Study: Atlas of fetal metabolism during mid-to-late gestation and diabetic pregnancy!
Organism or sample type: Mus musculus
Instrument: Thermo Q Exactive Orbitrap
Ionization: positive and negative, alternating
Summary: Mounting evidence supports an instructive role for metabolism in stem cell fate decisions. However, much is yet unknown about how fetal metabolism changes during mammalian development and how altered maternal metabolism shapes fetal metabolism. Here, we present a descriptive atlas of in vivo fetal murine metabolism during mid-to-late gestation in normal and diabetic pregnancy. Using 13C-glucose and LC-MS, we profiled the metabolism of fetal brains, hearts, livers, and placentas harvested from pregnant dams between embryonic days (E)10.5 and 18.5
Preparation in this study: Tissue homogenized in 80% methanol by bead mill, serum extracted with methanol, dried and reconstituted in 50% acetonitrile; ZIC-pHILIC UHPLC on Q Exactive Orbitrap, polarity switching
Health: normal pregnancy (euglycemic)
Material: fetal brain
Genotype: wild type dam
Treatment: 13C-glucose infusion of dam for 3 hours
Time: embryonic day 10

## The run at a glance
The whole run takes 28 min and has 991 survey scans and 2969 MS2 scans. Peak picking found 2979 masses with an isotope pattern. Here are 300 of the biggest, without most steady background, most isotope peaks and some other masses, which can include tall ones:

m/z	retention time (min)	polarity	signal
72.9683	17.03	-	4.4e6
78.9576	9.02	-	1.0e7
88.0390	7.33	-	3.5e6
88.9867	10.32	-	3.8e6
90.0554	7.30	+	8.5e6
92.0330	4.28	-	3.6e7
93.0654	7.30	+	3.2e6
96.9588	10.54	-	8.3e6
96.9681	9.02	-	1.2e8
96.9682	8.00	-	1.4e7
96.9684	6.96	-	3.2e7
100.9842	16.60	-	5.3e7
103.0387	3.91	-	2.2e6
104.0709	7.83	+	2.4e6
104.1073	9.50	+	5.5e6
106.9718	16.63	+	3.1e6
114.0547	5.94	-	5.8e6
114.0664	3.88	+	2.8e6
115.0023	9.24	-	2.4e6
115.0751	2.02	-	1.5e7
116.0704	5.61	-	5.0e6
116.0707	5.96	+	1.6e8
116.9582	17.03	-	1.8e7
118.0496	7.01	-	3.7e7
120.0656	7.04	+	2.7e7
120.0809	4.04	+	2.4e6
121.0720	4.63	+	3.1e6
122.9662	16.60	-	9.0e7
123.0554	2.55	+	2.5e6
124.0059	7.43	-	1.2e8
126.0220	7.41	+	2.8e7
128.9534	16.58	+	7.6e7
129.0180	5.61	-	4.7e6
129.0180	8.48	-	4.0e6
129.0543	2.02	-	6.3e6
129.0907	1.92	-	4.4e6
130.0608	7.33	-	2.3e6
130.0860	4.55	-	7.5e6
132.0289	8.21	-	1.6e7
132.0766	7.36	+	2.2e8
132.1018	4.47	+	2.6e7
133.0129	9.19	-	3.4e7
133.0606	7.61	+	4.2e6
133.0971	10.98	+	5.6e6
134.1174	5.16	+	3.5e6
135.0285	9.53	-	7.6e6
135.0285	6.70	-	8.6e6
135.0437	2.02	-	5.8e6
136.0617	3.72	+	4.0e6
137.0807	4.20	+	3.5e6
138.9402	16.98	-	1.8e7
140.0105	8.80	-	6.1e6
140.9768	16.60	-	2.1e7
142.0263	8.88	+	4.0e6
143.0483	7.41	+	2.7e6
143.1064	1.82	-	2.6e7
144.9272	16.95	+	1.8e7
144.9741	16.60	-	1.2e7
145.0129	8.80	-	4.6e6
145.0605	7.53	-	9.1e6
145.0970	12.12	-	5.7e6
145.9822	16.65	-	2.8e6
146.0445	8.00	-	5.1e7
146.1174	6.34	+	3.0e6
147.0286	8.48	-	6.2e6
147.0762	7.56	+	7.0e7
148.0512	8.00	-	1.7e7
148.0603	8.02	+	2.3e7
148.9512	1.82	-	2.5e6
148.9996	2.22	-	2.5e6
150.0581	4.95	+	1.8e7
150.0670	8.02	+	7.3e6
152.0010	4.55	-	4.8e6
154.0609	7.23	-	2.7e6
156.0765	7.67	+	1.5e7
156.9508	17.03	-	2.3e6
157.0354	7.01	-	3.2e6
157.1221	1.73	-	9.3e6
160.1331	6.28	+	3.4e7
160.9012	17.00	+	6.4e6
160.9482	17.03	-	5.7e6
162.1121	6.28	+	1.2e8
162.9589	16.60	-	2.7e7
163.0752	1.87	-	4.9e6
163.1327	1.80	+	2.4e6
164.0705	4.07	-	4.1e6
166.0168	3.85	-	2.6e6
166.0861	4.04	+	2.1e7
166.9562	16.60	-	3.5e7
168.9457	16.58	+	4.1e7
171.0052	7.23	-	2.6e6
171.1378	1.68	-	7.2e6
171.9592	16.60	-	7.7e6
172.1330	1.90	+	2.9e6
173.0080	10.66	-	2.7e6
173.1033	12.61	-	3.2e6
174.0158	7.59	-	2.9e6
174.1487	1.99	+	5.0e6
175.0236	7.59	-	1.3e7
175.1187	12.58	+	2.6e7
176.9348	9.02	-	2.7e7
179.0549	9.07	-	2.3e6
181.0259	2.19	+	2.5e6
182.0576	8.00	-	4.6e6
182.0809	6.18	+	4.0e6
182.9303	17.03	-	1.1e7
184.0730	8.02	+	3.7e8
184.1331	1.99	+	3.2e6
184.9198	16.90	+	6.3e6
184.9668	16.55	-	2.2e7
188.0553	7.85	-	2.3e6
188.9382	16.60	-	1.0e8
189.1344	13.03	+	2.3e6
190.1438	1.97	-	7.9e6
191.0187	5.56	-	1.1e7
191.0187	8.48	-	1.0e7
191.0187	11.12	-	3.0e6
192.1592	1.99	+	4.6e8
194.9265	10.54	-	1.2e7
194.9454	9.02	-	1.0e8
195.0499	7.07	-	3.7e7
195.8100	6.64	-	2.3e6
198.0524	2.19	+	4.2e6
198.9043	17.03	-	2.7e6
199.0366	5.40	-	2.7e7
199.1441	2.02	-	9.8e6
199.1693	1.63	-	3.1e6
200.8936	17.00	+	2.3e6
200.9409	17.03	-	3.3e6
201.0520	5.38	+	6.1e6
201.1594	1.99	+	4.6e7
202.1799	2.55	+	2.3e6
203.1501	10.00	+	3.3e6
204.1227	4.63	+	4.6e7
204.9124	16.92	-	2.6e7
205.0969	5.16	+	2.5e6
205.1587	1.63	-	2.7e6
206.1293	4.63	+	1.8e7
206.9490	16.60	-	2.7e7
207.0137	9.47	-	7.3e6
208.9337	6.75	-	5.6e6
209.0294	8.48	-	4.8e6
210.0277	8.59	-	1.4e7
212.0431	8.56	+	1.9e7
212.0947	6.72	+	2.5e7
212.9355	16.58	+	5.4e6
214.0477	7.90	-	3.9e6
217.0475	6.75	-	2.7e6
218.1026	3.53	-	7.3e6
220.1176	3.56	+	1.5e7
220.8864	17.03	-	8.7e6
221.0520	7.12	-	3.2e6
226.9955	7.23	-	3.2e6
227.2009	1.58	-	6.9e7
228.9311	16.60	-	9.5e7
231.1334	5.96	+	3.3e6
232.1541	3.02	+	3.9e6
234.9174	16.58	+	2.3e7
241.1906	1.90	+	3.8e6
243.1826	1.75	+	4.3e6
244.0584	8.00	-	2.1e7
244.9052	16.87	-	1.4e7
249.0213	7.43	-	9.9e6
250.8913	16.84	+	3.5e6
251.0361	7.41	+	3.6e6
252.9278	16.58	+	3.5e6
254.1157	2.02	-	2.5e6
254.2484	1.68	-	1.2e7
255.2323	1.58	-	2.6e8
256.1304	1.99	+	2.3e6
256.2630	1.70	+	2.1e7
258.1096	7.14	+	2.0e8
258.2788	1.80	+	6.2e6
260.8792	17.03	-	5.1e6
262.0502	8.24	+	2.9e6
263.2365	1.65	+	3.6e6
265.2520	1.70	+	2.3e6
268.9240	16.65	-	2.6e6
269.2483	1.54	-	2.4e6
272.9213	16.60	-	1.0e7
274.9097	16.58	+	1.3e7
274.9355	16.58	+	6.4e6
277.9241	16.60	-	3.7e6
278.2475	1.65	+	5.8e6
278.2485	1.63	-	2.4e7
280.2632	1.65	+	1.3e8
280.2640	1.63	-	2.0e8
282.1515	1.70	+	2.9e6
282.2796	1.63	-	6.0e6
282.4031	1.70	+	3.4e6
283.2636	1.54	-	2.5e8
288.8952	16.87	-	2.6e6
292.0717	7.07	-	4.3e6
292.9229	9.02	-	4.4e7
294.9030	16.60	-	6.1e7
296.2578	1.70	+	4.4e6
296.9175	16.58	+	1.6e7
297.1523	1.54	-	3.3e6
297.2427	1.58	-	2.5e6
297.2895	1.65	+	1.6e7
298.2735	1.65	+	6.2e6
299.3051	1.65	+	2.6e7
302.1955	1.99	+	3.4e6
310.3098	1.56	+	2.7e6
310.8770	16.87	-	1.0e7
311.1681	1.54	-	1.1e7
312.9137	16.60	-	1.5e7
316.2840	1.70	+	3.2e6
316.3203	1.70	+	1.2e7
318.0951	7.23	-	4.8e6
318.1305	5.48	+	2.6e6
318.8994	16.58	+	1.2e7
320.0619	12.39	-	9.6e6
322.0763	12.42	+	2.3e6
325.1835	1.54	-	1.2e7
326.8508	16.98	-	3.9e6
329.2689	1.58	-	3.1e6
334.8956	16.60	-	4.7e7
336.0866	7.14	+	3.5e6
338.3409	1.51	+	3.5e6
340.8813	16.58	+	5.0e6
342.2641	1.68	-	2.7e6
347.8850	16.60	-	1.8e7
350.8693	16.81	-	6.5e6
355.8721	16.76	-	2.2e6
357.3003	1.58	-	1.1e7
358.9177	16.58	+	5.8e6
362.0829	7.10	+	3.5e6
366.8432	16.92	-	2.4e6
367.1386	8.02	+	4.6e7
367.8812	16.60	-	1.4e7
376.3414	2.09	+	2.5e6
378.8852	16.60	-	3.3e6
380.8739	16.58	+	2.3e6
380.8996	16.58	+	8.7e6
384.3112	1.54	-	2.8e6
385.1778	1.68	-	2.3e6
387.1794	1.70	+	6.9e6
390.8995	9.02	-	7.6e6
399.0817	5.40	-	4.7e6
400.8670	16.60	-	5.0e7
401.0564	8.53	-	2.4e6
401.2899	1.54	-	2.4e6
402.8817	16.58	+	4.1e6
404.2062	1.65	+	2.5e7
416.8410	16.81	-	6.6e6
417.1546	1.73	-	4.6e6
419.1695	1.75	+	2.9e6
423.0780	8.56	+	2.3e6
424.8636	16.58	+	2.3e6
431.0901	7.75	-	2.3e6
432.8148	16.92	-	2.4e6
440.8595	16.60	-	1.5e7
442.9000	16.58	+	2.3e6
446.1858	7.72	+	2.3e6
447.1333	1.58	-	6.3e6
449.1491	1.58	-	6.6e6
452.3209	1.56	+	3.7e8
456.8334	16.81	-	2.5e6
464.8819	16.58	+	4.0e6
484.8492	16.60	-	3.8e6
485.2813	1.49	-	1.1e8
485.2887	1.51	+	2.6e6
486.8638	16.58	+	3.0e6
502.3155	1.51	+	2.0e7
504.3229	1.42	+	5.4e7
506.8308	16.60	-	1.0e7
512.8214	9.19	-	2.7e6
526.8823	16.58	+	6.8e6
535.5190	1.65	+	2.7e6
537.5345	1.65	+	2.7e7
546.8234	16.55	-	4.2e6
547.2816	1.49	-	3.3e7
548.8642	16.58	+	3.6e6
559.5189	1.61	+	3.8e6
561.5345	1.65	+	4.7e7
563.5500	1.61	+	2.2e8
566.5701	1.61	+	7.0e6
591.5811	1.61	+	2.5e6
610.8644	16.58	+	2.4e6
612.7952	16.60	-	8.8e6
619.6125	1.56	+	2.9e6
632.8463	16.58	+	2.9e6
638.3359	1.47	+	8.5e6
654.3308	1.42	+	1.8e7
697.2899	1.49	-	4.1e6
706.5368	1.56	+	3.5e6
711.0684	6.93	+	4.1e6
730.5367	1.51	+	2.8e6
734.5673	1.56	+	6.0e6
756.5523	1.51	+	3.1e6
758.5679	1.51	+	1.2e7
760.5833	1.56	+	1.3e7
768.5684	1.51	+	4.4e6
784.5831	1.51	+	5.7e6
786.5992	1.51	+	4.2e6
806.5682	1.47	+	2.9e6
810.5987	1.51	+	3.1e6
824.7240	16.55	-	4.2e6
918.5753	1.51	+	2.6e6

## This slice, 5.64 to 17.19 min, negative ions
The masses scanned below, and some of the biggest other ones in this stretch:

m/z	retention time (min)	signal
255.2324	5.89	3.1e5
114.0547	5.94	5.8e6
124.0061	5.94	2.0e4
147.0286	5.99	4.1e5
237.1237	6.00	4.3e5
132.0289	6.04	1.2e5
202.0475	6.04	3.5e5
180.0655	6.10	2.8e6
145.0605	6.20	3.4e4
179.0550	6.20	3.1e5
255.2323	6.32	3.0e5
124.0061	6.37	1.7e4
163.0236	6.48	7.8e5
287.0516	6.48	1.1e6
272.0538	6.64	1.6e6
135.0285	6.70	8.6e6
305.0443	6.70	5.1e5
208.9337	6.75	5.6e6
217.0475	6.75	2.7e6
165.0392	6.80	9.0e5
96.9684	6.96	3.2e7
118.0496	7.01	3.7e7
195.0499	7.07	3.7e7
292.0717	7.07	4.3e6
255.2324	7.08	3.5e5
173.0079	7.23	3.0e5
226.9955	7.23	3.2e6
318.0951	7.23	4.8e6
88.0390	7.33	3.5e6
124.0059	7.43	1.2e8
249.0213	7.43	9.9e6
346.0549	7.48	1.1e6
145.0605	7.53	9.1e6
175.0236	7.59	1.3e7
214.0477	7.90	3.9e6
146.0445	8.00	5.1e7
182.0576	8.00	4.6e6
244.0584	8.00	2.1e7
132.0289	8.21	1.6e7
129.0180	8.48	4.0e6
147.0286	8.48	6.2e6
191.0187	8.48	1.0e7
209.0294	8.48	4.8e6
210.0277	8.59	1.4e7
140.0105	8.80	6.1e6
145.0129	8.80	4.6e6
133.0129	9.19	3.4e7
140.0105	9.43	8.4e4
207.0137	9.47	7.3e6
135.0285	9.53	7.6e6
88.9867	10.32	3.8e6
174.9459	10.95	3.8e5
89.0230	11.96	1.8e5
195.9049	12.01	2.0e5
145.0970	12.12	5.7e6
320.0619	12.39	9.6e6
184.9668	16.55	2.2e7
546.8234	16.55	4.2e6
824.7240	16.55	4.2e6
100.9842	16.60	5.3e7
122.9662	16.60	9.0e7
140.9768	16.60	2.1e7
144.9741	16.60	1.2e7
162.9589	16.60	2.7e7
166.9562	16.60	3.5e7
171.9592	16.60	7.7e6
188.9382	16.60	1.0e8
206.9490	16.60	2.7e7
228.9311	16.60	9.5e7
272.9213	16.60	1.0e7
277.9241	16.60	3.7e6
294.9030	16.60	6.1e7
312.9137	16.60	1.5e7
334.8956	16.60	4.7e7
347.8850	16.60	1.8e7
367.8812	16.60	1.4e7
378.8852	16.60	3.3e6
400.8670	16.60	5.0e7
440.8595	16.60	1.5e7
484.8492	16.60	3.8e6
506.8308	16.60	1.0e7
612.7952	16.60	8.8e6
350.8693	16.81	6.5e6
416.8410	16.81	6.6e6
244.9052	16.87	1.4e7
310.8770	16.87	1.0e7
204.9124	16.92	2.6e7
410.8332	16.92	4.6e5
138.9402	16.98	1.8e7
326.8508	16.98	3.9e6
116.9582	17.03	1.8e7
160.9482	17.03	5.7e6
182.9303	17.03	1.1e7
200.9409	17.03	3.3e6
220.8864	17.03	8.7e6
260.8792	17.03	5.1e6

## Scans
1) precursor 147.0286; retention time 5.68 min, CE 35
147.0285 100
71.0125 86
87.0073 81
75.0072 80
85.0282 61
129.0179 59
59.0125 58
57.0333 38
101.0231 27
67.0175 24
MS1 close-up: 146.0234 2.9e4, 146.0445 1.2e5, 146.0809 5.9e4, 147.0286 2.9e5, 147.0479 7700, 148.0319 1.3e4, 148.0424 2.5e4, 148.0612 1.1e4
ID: Mass differences fit H2O to 129.0179, CH2O2 to 101.0231, C2H4O2 to 87.0073.

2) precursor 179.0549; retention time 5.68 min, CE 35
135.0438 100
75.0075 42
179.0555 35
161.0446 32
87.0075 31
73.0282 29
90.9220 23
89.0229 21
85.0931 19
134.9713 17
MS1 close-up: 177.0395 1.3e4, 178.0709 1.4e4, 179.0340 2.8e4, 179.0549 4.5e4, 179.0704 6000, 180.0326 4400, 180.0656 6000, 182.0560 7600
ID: The ion is C6H11O6-. This scan alone may not settle the call.

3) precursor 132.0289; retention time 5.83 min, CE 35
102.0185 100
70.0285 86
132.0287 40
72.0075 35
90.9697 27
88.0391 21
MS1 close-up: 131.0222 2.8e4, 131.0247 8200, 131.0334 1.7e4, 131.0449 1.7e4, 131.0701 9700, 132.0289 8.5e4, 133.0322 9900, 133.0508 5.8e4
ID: Mass differences fit CH2O to 102.0185, CO2 to 88.0391, C2H4O2 to 72.0075.

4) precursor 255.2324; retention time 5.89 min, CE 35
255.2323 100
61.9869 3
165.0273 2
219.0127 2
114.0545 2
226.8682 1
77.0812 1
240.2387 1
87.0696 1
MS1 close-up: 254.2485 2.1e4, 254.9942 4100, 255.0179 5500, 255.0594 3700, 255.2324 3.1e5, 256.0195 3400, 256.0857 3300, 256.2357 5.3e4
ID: Ion formula probably C16H31O2-.

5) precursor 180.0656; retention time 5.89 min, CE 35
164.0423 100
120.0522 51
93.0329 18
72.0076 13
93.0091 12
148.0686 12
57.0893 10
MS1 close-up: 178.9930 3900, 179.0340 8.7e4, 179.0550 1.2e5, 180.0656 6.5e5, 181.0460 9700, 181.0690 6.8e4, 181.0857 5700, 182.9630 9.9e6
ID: The ion is C9H10NO3-. This scan alone may not settle the call. Some main peaks are unassigned, so the spectrum may be mixed.

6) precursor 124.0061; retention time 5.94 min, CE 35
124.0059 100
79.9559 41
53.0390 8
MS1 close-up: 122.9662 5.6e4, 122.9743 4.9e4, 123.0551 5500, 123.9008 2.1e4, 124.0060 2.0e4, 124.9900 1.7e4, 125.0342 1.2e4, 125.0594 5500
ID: Reads as inorganic or metal-containing ion. This scan alone may not settle the call. The spectrum may be mixed.

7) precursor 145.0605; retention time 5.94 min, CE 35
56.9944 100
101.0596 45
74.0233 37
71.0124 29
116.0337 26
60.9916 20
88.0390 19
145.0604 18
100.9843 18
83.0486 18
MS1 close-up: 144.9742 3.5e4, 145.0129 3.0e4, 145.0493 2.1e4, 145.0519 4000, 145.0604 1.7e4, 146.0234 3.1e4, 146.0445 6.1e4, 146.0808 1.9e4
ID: No annotation. The spectrum may be mixed.

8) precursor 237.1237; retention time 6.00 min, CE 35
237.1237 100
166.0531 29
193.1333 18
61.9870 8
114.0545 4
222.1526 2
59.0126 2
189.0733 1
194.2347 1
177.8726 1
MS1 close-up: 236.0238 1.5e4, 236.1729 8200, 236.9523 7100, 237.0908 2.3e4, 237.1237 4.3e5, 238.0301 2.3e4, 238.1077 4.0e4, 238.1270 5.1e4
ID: Ion formula probably C12H17N2O3-. This scan alone may not settle the call.

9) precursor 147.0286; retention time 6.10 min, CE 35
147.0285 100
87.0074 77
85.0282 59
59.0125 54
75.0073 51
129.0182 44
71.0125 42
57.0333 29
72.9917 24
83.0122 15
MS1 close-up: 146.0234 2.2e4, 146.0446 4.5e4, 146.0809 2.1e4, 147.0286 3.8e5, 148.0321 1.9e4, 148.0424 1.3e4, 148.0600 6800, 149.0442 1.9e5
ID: Mass differences fit H2O to 129.0182, C2H4O2 to 87.0074, CH2O2 + H2O to 83.0122.

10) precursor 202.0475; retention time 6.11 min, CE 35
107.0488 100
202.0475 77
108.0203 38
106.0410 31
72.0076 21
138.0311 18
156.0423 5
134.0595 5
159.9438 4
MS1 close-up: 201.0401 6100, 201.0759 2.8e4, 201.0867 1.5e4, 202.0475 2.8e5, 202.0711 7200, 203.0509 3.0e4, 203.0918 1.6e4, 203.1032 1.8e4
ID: The ion is C9H9NNaO3-. This ion alone may not settle the call.

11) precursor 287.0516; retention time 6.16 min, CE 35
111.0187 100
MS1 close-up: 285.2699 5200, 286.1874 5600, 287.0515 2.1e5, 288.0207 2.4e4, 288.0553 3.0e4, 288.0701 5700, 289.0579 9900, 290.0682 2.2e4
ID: Ion formula probably C10H11N2O8-.

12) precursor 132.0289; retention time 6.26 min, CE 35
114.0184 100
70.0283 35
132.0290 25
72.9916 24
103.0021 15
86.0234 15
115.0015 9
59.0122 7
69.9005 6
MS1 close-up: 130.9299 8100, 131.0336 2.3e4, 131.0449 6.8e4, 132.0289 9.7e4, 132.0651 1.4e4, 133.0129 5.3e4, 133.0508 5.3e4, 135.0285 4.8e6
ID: Mass differences fit H2O to 114.0184, CH2O2 to 86.0234.

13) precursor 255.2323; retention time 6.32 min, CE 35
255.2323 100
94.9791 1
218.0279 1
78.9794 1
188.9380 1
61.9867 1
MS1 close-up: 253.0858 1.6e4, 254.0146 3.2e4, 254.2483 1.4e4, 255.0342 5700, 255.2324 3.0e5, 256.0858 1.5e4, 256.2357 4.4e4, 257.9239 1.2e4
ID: Ion formula probably C16H31O2-.

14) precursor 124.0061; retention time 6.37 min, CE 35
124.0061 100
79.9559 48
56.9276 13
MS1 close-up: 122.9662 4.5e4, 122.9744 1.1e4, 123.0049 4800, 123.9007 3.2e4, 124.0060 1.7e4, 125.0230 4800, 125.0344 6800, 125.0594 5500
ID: Reads as inorganic or metal-containing ion. This scan alone may not settle the call. The spectrum may be mixed.

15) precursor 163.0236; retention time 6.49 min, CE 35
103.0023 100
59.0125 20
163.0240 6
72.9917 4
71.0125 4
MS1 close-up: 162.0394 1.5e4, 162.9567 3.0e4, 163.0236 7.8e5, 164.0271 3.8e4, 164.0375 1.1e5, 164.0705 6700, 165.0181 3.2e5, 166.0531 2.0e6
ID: The ion is C5H7O6-.

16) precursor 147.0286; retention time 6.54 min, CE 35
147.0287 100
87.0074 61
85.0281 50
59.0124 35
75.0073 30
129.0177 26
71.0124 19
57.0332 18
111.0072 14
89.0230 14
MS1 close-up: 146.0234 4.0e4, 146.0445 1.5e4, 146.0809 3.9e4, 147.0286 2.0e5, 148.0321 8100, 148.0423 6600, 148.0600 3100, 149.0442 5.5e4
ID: The ion is C5H7O5-.

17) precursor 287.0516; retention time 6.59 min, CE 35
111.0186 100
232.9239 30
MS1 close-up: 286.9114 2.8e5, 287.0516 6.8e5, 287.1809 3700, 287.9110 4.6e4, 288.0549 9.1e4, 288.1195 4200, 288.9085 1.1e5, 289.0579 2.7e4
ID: Ion formula probably C10H11N2O8-. This scan alone may not settle the call.

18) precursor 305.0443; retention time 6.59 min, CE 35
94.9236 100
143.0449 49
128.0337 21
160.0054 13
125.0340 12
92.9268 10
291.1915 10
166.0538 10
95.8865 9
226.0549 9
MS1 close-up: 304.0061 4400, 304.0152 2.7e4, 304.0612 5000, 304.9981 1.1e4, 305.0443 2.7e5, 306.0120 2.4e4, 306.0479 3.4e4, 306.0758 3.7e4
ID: Ion formula probably C10H13N2O7S-. This scan alone may not settle the call. Some main peaks are unassigned, so the spectrum may be mixed.

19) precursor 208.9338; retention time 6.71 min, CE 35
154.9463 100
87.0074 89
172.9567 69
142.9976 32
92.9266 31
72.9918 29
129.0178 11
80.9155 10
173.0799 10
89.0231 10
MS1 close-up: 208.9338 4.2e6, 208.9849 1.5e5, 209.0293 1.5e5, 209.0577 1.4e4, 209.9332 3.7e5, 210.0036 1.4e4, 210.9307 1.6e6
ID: Mass differences fit HCl to 172.9567.

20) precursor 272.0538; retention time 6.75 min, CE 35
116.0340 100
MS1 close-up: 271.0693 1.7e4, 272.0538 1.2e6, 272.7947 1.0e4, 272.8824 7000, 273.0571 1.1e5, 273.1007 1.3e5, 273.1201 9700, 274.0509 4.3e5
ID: Ion formula probably C8H15ClNO7-.

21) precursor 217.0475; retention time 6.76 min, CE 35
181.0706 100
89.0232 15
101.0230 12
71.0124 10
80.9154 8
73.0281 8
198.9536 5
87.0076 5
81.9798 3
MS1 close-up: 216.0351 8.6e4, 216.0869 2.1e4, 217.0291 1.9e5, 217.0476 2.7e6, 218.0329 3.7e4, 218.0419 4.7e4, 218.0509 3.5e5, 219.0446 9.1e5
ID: Ion formula probably C6H14ClO6-. This scan alone may not settle the call.

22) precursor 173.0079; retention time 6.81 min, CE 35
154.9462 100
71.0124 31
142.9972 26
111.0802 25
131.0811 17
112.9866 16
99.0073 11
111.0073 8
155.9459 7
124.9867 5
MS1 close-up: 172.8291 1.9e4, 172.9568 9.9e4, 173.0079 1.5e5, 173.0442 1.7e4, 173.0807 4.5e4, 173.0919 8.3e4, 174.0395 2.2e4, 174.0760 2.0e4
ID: The ion is C6H5O6-. This scan alone may not settle the call. Some main peaks are unassigned, so the spectrum may be mixed. The spectrum may be mixed.

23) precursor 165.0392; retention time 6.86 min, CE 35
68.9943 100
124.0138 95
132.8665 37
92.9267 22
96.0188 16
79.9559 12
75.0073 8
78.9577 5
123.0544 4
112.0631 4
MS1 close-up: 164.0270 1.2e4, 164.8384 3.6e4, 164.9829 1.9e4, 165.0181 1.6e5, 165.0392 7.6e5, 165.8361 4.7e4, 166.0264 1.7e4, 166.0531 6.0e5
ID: The ion is C5H9O6-. This scan alone may not settle the call. Some main peaks are unassigned, so the spectrum may be mixed.

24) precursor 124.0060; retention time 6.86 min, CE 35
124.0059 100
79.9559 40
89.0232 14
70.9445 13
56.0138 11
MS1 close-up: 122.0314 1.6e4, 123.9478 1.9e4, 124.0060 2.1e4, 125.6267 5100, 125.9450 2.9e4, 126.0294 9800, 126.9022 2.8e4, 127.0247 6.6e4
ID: Reads as inorganic or metal-containing ion. This scan alone may not settle the call.

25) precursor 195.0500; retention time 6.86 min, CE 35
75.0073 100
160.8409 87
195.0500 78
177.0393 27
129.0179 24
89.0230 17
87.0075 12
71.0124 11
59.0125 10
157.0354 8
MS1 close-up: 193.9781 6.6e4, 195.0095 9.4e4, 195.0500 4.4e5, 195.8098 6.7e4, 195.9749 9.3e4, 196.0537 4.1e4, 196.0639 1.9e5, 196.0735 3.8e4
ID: [M-H]- of C6H12O7; a weak lead is Gluconic acid, O=C(O)C(O)C(O)C(O)C(O)CO or something close to it.

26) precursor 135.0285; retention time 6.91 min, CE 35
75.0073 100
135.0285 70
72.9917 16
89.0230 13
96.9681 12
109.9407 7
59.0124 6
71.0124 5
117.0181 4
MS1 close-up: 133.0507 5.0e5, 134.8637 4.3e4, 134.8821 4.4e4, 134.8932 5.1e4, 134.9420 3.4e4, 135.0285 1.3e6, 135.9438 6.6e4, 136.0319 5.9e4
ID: Mass differences fit CH2O2 to 89.0230, C2H4O2 to 75.0073.

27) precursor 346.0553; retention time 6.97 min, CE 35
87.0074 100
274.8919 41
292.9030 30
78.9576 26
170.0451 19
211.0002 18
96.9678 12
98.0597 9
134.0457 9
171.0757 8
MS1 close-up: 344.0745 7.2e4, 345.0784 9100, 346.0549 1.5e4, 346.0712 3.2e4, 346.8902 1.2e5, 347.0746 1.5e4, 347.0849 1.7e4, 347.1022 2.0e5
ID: [M-H]- of C10H14N5O7P; a weak lead is adenosine 5'-monophosphate, Nc1ncnc2c1ncn2C1OC(COP(=O)(O)O)C(O)C1O or something close to it. The spectrum may be mixed.

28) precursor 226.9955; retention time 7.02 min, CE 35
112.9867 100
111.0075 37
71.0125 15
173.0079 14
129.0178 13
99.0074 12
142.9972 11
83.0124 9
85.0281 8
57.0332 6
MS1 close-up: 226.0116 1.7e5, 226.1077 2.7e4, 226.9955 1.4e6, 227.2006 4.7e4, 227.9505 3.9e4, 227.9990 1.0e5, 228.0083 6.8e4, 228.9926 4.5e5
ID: The ion is C6H8ClO7-. This ion alone may not settle the call.

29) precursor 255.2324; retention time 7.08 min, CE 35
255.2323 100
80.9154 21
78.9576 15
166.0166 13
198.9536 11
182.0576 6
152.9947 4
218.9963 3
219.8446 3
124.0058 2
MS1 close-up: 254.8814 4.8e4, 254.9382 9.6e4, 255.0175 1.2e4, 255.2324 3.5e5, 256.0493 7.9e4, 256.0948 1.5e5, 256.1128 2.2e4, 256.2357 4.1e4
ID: Likely formula C16H32O2 ([M-H]-, ion C16H31O2-).

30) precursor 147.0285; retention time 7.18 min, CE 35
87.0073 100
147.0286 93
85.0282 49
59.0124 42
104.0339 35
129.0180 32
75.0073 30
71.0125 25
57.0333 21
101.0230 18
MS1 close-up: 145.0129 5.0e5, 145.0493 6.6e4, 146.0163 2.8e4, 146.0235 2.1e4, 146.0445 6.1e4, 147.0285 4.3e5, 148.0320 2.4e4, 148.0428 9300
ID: Mass differences fit H2O to 129.0180, CH2O2 to 101.0230, C2H4O2 to 87.0073.

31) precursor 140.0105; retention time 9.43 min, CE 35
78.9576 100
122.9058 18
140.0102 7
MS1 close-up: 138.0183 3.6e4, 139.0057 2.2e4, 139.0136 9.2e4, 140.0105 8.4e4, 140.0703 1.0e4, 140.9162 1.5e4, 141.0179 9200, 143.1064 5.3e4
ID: Reads as inorganic or metal-containing ion.

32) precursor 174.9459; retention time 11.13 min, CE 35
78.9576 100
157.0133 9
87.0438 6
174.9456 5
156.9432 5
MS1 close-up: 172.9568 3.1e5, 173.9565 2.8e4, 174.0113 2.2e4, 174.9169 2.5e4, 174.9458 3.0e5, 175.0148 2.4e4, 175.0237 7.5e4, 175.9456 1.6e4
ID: Reads as inorganic or metal-containing ion.

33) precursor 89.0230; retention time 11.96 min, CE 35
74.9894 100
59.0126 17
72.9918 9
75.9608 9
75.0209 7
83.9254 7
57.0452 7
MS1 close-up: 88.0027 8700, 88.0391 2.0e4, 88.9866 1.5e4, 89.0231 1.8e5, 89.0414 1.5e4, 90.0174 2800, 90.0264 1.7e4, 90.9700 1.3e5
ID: Mass differences fit CH2O to 59.0126.

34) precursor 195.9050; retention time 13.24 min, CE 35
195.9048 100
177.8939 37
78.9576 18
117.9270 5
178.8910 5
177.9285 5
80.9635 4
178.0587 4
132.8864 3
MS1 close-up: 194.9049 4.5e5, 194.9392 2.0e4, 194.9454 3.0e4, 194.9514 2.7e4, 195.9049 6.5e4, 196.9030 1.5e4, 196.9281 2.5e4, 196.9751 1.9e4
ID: Reads as inorganic or metal-containing ion.

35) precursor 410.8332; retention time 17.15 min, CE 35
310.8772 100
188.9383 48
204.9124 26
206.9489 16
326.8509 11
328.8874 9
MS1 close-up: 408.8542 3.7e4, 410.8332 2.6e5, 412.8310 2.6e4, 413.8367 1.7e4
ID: Reads as inorganic or metal-containing ion.

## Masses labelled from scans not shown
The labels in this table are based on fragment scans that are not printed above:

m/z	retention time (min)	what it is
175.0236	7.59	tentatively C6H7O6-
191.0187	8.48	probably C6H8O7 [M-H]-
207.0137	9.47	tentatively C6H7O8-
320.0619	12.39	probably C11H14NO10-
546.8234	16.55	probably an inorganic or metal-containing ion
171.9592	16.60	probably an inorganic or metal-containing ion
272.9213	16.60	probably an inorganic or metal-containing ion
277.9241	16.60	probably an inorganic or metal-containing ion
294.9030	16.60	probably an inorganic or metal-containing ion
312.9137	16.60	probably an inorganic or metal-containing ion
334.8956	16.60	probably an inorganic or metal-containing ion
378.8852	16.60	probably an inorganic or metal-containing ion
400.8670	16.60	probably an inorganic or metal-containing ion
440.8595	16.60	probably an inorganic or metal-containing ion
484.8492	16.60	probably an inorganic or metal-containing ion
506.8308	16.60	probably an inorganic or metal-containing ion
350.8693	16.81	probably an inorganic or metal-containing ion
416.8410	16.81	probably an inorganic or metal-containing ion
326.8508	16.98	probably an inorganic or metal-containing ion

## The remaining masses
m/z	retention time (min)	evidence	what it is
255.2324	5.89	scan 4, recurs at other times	tentatively C16H31O2- (perhaps background, or a peak's tail)
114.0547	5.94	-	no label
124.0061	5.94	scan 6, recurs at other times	probably an inorganic or metal-containing ion (perhaps background, or a peak's tail)
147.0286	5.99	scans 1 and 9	no label
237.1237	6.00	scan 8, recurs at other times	tentatively C12H17N2O3- (perhaps background, or a peak's tail)
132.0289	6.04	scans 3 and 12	no label
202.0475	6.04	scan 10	probably C9H9NNaO3-
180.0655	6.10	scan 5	probably C9H10NO3- (the spectrum may be mixed)
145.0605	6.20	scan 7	no label
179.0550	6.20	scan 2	probably C6H11O6-
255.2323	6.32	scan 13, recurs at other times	tentatively C16H31O2- (perhaps background, or a peak's tail)
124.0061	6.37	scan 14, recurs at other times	probably an inorganic or metal-containing ion (perhaps background, or a peak's tail)
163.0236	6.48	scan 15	probably C5H7O6-
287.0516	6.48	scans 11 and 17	tentatively C10H11N2O8-
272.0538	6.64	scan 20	tentatively C8H15ClNO7-
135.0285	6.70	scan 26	no label
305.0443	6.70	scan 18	tentatively C10H13N2O7S- (the spectrum may be mixed)
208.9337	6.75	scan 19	no label
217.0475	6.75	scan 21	tentatively C6H14ClO6-
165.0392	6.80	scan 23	probably C5H9O6- (the spectrum may be mixed)
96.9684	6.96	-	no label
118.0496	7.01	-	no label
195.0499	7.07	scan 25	tentatively Gluconic acid or an isomer, C6H12O7 [M-H]-
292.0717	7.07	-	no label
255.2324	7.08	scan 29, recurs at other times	probably C16H32O2 [M-H]- (perhaps background, or a peak's tail)
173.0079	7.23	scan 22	probably C6H5O6- (the spectrum may be mixed)
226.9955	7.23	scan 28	probably C6H8ClO7-
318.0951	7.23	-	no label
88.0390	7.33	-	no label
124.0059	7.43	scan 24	probably an inorganic or metal-containing ion
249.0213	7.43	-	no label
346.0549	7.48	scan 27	tentatively adenosine 5'-monophosphate or an isomer, C10H14N5O7P [M-H]- (the spectrum may be mixed)
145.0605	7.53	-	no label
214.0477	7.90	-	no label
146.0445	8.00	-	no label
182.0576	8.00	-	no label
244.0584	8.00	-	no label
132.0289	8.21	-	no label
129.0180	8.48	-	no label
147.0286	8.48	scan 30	no label
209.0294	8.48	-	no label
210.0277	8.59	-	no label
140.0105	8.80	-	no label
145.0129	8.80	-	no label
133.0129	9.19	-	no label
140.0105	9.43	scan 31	probably an inorganic or metal-containing ion
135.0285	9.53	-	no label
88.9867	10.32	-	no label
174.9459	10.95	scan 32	probably an inorganic or metal-containing ion
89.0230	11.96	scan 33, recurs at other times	no label (perhaps background, or a peak's tail)
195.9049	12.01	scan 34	probably an inorganic or metal-containing ion
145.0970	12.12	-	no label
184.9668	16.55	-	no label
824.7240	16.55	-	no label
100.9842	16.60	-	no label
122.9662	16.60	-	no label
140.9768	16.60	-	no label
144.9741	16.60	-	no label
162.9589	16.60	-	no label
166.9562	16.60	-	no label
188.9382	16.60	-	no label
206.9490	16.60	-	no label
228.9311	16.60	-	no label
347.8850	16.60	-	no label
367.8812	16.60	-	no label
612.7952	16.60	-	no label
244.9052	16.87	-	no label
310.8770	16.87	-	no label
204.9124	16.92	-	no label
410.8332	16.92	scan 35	probably an inorganic or metal-containing ion
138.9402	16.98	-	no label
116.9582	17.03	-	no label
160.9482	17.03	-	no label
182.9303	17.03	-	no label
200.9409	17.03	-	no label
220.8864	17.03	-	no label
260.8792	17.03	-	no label